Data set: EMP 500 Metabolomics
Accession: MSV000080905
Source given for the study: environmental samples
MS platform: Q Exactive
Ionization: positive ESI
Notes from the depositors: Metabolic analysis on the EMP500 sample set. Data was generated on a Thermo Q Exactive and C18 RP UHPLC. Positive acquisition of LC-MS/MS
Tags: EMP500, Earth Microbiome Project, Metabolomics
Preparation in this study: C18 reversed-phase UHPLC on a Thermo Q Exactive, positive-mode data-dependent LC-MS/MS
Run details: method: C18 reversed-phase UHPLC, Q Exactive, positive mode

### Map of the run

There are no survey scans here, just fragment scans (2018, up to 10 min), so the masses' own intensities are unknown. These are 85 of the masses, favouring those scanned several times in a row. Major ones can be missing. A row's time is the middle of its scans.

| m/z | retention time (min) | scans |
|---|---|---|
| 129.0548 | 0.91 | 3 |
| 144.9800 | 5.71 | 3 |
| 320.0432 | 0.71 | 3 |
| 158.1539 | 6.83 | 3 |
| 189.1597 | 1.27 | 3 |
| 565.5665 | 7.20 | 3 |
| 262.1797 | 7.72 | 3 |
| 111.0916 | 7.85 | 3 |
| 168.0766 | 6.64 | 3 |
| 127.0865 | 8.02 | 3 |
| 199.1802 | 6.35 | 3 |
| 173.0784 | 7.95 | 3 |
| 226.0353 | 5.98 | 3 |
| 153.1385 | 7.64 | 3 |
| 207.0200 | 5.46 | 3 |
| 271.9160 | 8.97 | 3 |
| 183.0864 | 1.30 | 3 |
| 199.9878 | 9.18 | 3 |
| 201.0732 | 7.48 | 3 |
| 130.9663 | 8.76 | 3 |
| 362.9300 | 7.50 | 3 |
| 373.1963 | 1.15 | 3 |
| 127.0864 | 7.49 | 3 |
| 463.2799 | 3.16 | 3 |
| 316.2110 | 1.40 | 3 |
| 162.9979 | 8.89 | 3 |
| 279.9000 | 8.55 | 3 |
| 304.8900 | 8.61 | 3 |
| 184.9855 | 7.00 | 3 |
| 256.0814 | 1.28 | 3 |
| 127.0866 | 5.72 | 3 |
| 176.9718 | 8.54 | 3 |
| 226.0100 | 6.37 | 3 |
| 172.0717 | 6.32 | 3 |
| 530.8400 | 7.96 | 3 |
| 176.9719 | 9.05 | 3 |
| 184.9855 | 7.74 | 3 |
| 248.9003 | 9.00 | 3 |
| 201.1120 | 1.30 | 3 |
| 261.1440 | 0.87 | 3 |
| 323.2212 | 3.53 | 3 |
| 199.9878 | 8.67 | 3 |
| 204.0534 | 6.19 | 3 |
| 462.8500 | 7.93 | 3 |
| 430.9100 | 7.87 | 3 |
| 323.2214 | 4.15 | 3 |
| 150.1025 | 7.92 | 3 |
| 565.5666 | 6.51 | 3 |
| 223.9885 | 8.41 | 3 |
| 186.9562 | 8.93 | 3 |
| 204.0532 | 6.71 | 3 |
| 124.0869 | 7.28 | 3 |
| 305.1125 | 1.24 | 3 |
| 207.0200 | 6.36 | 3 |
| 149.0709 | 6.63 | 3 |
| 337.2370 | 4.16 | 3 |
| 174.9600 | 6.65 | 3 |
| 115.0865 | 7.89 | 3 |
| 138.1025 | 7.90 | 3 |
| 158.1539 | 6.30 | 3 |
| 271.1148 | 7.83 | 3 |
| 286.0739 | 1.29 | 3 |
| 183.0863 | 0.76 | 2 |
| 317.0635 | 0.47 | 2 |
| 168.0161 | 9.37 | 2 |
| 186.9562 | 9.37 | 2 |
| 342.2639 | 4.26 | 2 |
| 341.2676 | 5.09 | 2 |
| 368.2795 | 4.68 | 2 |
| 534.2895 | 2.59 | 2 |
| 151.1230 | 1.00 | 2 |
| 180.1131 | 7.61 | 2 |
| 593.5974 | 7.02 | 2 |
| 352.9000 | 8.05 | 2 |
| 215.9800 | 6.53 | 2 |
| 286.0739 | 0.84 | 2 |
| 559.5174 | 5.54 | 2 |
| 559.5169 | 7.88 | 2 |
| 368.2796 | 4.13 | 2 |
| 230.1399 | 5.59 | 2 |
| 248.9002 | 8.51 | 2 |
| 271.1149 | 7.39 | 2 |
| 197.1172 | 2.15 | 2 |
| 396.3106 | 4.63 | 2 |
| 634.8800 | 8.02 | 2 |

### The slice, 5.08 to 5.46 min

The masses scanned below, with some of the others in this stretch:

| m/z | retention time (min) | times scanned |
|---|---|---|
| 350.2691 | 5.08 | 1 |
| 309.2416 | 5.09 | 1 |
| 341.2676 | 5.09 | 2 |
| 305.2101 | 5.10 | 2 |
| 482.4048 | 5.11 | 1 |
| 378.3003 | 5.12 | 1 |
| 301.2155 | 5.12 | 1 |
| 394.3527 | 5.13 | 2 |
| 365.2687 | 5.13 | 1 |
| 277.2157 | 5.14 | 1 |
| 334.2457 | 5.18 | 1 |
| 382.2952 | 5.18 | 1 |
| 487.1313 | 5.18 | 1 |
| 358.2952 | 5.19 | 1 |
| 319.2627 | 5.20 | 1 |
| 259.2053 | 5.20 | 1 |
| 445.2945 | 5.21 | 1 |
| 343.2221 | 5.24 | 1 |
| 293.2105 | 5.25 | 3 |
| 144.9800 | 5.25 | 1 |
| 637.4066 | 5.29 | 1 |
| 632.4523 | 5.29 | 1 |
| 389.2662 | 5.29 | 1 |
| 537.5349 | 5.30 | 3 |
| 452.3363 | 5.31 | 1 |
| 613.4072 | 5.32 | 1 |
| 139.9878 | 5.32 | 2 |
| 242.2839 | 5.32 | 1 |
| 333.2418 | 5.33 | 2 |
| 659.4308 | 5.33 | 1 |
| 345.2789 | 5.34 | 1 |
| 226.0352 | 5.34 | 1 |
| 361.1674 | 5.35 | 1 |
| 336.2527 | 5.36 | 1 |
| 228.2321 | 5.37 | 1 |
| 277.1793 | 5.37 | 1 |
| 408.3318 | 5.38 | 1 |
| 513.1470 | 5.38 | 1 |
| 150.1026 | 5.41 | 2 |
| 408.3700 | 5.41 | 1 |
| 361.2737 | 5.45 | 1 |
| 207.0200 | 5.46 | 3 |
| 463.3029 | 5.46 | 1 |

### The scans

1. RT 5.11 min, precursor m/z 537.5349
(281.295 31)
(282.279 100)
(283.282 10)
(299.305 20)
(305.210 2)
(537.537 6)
Tentatively N-[2-(hexadecanoylamino)ethyl]hexadecanamide, CCCCCCCCCCCCCCCC(=O)NCCNC(=O)CCCCCCCCCCCCCCC or a related isomer (C34H68N2O2, [M+H]+). Class: Fatty Acyls.
Annotated peaks: 537.537 C34H69N2O2+ (precursor); 299.305 C18H39N2O+; 282.279 C18H36NO+; 281.295 C18H37N2+

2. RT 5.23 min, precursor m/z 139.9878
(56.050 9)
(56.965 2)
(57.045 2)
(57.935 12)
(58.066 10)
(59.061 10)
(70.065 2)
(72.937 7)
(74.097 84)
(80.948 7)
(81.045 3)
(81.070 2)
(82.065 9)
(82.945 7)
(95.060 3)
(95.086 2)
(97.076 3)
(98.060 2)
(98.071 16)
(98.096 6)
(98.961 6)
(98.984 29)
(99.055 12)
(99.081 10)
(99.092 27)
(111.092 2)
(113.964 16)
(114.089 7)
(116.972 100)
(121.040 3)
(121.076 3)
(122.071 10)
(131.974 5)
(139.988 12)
Reads as inorganic or metal-containing ion. A better scan would help confirm this.

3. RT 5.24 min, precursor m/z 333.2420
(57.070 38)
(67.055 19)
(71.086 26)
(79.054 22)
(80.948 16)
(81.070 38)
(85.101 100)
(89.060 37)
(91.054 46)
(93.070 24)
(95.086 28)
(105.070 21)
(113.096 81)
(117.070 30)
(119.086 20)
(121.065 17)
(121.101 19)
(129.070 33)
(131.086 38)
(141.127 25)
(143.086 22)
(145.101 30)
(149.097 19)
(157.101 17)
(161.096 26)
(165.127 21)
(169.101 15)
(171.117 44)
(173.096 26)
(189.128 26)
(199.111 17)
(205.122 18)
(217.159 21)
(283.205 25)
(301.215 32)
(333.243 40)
Ion formula C21H33O3+; adduct and structure open.
Annotated peaks: 333.243 C21H33O3+ (precursor); 301.215 C20H29O2+ (loss of CH4O); 283.205 C20H27O+; 217.159 C15H21O+ (loss of C6H12O2); 205.122 C13H17O2+ (loss of C8H16O); 189.128 C13H17O+ (loss of C8H16O2); 173.096 C12H13O+ (loss of C9H20O2); 171.117 C13H15+ (loss of C8H18O3); 169.101 C13H13+; 165.127 C11H17O+ (loss of C10H16O2); 161.096 C11H13O+ (loss of C10H20O2); 157.101 C12H13+ (loss of C9H20O3); 149.097 C10H13O+ (loss of C11H20O2); 145.101 C11H13+ (loss of C10H20O3); 143.086 C11H11+ (loss of C10H22O3); 141.127 C9H17O+ (loss of C12H16O2); 131.086 C10H11+; 129.070 C10H9+; 121.101 C9H13+; 121.065 C8H9O+; 119.086 C9H11+; 117.070 C9H9+; 113.096 C7H13O+; 105.070 C8H9+; 95.086 C7H11+; 93.070 C7H9+; 91.054 C7H7+; 85.101 C6H13+; 81.070 C6H9+; 79.054 C6H7+; 71.086 C5H11+; 67.055 C5H7+; 57.070 C4H9+

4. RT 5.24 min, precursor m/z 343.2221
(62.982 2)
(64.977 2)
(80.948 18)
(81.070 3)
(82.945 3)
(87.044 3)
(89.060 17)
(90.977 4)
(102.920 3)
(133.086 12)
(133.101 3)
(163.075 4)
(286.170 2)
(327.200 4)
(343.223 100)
Ion formula probably C20H32NaO3+. This ion alone may not settle the call.
Annotated peaks: 343.223 C20H32NaO3+ (precursor); 163.075 C10H11O2+ (loss of C10H21NaO); 133.101 C10H13+; 87.044 C4H7O2+; 81.070 C6H9+

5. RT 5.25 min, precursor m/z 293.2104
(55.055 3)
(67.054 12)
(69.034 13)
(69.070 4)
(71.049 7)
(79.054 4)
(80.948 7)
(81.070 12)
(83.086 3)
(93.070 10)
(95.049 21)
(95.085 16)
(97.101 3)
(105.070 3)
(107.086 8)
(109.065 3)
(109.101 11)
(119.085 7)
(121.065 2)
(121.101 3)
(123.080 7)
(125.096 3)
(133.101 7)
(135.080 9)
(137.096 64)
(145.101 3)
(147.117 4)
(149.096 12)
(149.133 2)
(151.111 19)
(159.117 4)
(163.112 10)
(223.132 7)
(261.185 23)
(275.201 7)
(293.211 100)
Ion formula C18H29O3+; adduct and structure open.
Annotated peaks: 293.211 C18H29O3+ (precursor); 275.201 C18H27O2+ (loss of H2O); 261.185 C17H25O2+ (loss of CH4O); 223.132 C13H19O3+ (loss of C5H10); 163.112 C11H15O+ (loss of C7H14O2); 159.117 C12H15+ (loss of C6H14O3); 151.111 C10H15O+ (loss of C8H14O2); 149.096 C10H13O+ (loss of C8H16O2); 147.117 C11H15+ (loss of C7H14O3); 145.101 C11H13+ (loss of C7H16O3); 137.096 C9H13O+ (loss of C9H16O2); 135.080 C9H11O+ (loss of C9H18O2); 133.101 C10H13+ (loss of C8H16O3); 125.096 C8H13O+ (loss of C10H16O2); 123.080 C8H11O+ (loss of C10H18O2); 121.101 C9H13+ (loss of C9H16O3); 119.085 C9H11+ (loss of C9H18O3); 109.101 C8H13+ (loss of C10H16O3); 109.065 C7H9O+ (loss of C11H20O2); 107.086 C8H11+ (loss of C10H18O3); 105.070 C8H9+ (loss of C10H20O3); 97.101 C7H13+ (loss of C11H16O3); 95.085 C7H11+ (loss of C11H18O3); 95.049 C6H7O+ (loss of C12H22O2); 93.070 C7H9+; 83.086 C6H11+; 81.070 C6H9+; 79.054 C6H7+; 71.049 C4H7O+; 69.070 C5H9+; 69.034 C4H5O+; 67.054 C5H7+; 55.055 C4H7+

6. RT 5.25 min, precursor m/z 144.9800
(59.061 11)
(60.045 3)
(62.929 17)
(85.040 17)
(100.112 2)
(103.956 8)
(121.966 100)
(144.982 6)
Reads as inorganic or metal-containing ion. A better scan would help confirm this.

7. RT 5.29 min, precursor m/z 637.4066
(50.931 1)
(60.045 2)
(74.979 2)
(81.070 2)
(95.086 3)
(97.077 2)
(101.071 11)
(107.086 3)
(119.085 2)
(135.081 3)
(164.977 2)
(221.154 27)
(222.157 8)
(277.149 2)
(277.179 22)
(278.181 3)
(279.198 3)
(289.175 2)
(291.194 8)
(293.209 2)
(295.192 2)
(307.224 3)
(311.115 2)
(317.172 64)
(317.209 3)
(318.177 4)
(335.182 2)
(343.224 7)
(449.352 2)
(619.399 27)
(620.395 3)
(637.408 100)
Ion formula probably C37H58NaO7+.
Annotated peaks: 637.408 C37H58NaO7+ (precursor); 619.399 C37H56NaO6+ (loss of H2O); 343.224 C20H32NaO3+; 317.209 C18H30NaO3+; 317.172 C17H26NaO4+; 307.224 C17H32NaO3+; 221.154 C14H21O2+; 135.081 C9H11O+; 107.086 C8H11+; 95.086 C7H11+

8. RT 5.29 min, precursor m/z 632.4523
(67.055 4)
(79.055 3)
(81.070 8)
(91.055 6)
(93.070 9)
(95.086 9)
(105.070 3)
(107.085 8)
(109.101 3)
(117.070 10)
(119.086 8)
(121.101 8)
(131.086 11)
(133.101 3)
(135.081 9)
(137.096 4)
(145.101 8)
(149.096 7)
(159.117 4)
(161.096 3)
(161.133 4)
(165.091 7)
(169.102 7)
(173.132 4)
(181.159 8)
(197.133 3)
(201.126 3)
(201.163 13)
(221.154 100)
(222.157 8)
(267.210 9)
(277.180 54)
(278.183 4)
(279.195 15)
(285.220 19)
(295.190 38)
Tentative formulas, best first: C37H62NO7+, score 0.76. Under C37H62NO7+: peaks explained: 295.190 C17H27O4+, 285.220 C20H29O+, 279.195 C17H27O3+, 277.180 C17H25O3+, 267.210 C20H27+, 221.154 C14H21O2+, 181.159 C12H21O+, 169.102 C13H13+, 165.091 C10H13O2+, 159.117 C12H15+, 149.096 C10H13O+, 145.101 C11H13+, 137.096 C9H13O+, 135.081 C9H11O+, 131.086 C10H11+, 121.101 C9H13+, 119.086 C9H11+, 117.070 C9H9+, 107.085 C8H11+, 95.086 C7H11+, 93.070 C7H9+, 91.055 C7H7+, 81.070 C6H9+, 67.055 C5H7+.

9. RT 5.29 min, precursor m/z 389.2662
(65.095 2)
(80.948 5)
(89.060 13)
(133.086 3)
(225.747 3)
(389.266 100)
Ion formula probably C24H37O4+. A better scan would help confirm this.

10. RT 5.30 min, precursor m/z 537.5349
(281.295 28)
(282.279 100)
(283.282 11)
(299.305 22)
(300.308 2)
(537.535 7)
Tentatively N-[2-(hexadecanoylamino)ethyl]hexadecanamide, CCCCCCCCCCCCCCCC(=O)NCCNC(=O)CCCCCCCCCCCCCCC or a related isomer (C34H68N2O2, [M+H]+). Class: Fatty Acyls.
Annotated peaks: 537.535 C34H69N2O2+ (precursor); 299.305 C18H39N2O+; 282.279 C18H36NO+; 281.295 C18H37N2+

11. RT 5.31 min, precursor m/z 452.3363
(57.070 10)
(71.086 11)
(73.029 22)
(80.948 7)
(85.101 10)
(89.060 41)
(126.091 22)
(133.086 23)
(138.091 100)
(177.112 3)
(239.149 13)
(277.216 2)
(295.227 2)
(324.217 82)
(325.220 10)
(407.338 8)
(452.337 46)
Ion formula probably C26H46NO5+.
Annotated peaks: 452.337 C26H46NO5+ (precursor); 324.217 C18H30NO4+ (loss of C8H16O); 138.091 C8H12NO+; 126.091 C7H12NO+; 85.101 C6H13+; 73.029 C3H5O2+; 71.086 C5H11+; 57.070 C4H9+

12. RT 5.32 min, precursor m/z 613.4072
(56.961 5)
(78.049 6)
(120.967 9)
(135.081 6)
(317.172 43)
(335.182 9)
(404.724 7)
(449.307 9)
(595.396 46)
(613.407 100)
Ion formula probably C35H58NaO7+.
Annotated peaks: 613.407 C35H58NaO7+ (precursor); 595.396 C35H56NaO6+ (loss of H2O); 335.182 C17H28NaO5+; 317.172 C17H26NaO4+; 135.081 C9H11O+

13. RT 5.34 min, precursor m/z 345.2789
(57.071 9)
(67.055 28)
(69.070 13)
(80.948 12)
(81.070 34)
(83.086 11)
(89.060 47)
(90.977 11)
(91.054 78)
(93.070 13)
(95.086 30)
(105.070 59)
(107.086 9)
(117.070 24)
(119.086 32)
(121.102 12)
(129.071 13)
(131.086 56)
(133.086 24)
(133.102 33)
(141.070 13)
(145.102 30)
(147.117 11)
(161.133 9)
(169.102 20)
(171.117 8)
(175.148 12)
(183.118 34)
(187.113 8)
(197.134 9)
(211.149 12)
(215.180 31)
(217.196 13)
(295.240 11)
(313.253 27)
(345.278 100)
A weak lead: FA 22:4;O methyl ester, C23H38O3, [M+H-H2O]+.
Annotated peaks: 345.278 C23H37O2+ (precursor); 313.253 C22H33O+ (loss of CH4O); 217.196 C16H25+ (loss of C7H12O2); 215.180 C16H23+ (loss of C7H14O2); 187.113 C13H15O+ (loss of C10H22O); 183.118 C14H15+; 175.148 C13H19+ (loss of C10H18O2); 171.117 C13H15+ (loss of C10H22O2); 169.102 C13H13+; 161.133 C12H17+ (loss of C11H20O2); 147.117 C11H15+ (loss of C12H22O2); 145.102 C11H13+; 141.070 C11H9+; 133.102 C10H13+; 131.086 C10H11+; 129.071 C10H9+; 121.102 C9H13+; 119.086 C9H11+; 117.070 C9H9+; 107.086 C8H11+; 105.070 C8H9+; 95.086 C7H11+; 93.070 C7H9+; 91.054 C7H7+; 83.086 C6H11+; 81.070 C6H9+; 69.070 C5H9+; 67.055 C5H7+; 57.071 C4H9+

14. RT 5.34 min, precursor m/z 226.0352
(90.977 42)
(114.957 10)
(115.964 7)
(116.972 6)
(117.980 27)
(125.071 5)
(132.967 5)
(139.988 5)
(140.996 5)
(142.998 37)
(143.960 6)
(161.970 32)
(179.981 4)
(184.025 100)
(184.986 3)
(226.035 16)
Reads as inorganic or metal-containing ion. A better scan would help confirm this.

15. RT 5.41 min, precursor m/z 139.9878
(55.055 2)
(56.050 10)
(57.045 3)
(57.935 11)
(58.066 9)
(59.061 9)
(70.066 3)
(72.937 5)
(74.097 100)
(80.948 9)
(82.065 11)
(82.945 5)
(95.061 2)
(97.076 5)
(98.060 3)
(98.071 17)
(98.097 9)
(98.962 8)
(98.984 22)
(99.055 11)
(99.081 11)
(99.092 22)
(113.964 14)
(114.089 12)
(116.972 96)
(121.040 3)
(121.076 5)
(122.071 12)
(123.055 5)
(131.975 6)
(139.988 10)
Reads as inorganic or metal-containing ion. A better scan would help confirm this.

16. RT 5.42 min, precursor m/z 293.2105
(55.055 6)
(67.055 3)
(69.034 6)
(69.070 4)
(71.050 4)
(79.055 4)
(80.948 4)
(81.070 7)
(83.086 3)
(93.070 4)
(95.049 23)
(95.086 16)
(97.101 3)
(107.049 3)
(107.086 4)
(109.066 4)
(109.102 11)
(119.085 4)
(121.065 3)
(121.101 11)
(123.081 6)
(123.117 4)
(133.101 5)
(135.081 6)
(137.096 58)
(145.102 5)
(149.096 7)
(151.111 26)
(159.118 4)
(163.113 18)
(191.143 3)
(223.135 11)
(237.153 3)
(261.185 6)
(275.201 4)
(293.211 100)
Ion formula C18H29O3+; adduct and structure open.
Annotated peaks: 293.211 C18H29O3+ (precursor); 275.201 C18H27O2+ (loss of H2O); 261.185 C17H25O2+ (loss of CH4O); 191.143 C13H19O+ (loss of C5H10O2); 163.113 C11H15O+ (loss of C7H14O2); 159.118 C12H15+ (loss of C6H14O3); 151.111 C10H15O+ (loss of C8H14O2); 149.096 C10H13O+ (loss of C8H16O2); 145.102 C11H13+ (loss of C7H16O3); 137.096 C9H13O+ (loss of C9H16O2); 135.081 C9H11O+ (loss of C9H18O2); 133.101 C10H13+ (loss of C8H16O3); 123.117 C9H15+ (loss of C9H14O3); 123.081 C8H11O+ (loss of C10H18O2); 121.101 C9H13+ (loss of C9H16O3); 121.065 C8H9O+ (loss of C10H20O2); 119.085 C9H11+ (loss of C9H18O3); 109.102 C8H13+ (loss of C10H16O3); 109.066 C7H9O+ (loss of C11H20O2); 107.086 C8H11+ (loss of C10H18O3); 107.049 C7H7O+ (loss of C11H22O2); 97.101 C7H13+ (loss of C11H16O3); 95.086 C7H11+ (loss of C11H18O3); 95.049 C6H7O+ (loss of C12H22O2); 93.070 C7H9+; 83.086 C6H11+; 81.070 C6H9+; 79.055 C6H7+; 71.050 C4H7O+; 69.070 C5H9+; 69.034 C4H5O+; 67.055 C5H7+; 55.055 C4H7+

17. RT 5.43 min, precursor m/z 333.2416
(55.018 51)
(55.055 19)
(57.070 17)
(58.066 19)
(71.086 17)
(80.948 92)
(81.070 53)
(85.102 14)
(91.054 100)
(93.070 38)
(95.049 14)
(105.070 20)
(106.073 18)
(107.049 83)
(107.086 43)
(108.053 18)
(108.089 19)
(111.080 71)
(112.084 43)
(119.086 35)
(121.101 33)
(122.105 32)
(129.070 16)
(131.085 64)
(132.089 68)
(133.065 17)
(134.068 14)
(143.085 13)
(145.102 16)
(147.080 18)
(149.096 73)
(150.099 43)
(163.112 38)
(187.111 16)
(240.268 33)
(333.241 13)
Ion formula C21H33O3+; adduct and structure open.
Annotated peaks: 333.241 C21H33O3+ (precursor); 187.111 C13H15O+ (loss of C8H18O2); 163.112 C11H15O+ (loss of C10H18O2); 149.096 C10H13O+ (loss of C11H20O2); 147.080 C10H11O+ (loss of C11H22O2); 145.102 C11H13+ (loss of C10H20O3); 143.085 C11H11+ (loss of C10H22O3); 133.065 C9H9O+; 131.085 C10H11+; 129.070 C10H9+; 121.101 C9H13+; 119.086 C9H11+; 111.080 C7H11O+; 107.086 C8H11+; 107.049 C7H7O+; 105.070 C8H9+; 95.049 C6H7O+; 93.070 C7H9+; 91.054 C7H7+; 85.102 C6H13+; 81.070 C6H9+; 71.086 C5H11+; 57.070 C4H9+; 55.055 C4H7+; 55.018 C3H3O+

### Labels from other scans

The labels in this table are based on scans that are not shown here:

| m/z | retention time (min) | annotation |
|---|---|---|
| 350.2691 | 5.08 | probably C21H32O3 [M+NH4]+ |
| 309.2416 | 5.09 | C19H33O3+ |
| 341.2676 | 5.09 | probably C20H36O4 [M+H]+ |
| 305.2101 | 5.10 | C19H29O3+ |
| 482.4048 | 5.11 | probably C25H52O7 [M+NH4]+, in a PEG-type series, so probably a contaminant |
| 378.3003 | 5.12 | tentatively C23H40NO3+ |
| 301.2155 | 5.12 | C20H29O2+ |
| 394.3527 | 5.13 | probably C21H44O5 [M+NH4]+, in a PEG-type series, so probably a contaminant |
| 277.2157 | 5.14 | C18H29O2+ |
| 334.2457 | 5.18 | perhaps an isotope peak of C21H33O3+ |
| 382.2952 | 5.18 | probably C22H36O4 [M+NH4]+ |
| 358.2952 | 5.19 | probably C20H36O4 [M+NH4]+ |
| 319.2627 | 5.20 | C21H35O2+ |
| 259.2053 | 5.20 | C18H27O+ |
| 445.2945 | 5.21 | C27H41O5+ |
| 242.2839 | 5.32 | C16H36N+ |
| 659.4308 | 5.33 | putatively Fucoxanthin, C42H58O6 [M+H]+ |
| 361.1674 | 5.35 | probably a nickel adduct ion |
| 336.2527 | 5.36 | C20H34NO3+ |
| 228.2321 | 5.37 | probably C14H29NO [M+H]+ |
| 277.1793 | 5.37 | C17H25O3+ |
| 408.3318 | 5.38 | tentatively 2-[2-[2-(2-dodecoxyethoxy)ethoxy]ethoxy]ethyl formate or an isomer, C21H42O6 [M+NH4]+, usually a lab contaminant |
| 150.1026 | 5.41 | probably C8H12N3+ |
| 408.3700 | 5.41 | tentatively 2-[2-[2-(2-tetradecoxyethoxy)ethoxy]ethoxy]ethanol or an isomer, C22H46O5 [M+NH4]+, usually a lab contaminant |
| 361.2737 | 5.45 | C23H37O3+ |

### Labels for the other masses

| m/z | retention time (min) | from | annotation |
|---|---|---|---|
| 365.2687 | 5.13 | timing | probably [M+H]+ of the molecule that gives 382.2952 (C22H36O4) |
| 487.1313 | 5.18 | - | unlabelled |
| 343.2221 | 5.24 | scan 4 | tentatively C20H32NaO3+ |
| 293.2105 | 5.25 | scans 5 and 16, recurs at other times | C18H29O3+ (perhaps background, or a peak's tail) |
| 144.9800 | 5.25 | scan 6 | probably an inorganic or metal-containing ion |
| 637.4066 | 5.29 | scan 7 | tentatively C37H58NaO7+ |
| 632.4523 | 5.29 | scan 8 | unlabelled |
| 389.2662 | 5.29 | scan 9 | tentatively C24H37O4+ |
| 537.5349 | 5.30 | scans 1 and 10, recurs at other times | tentatively N-[2-(hexadecanoylamino)ethyl]hexadecanamide or an isomer, C34H68N2O2 [M+H]+, usually a lab contaminant (perhaps background, or a peak's tail) |
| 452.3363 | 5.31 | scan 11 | tentatively C26H46NO5+ |
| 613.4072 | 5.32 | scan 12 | tentatively C35H58NaO7+ |
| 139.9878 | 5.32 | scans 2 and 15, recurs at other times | probably an inorganic or metal-containing ion (perhaps background, or a peak's tail) |
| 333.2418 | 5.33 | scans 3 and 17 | C21H33O3+ |
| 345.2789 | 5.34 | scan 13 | tentatively FA 22:4;O methyl ester, C23H38O3 [M+H-H2O]+ |
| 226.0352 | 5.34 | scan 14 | probably an inorganic or metal-containing ion |
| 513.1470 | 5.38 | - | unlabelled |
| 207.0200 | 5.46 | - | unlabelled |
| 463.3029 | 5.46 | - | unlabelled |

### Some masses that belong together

- At 5.18 min, 2 masses probably come from one molecule, C22H36O4: 382.2952 [M+NH4]+ and 365.2687 [M+H]+.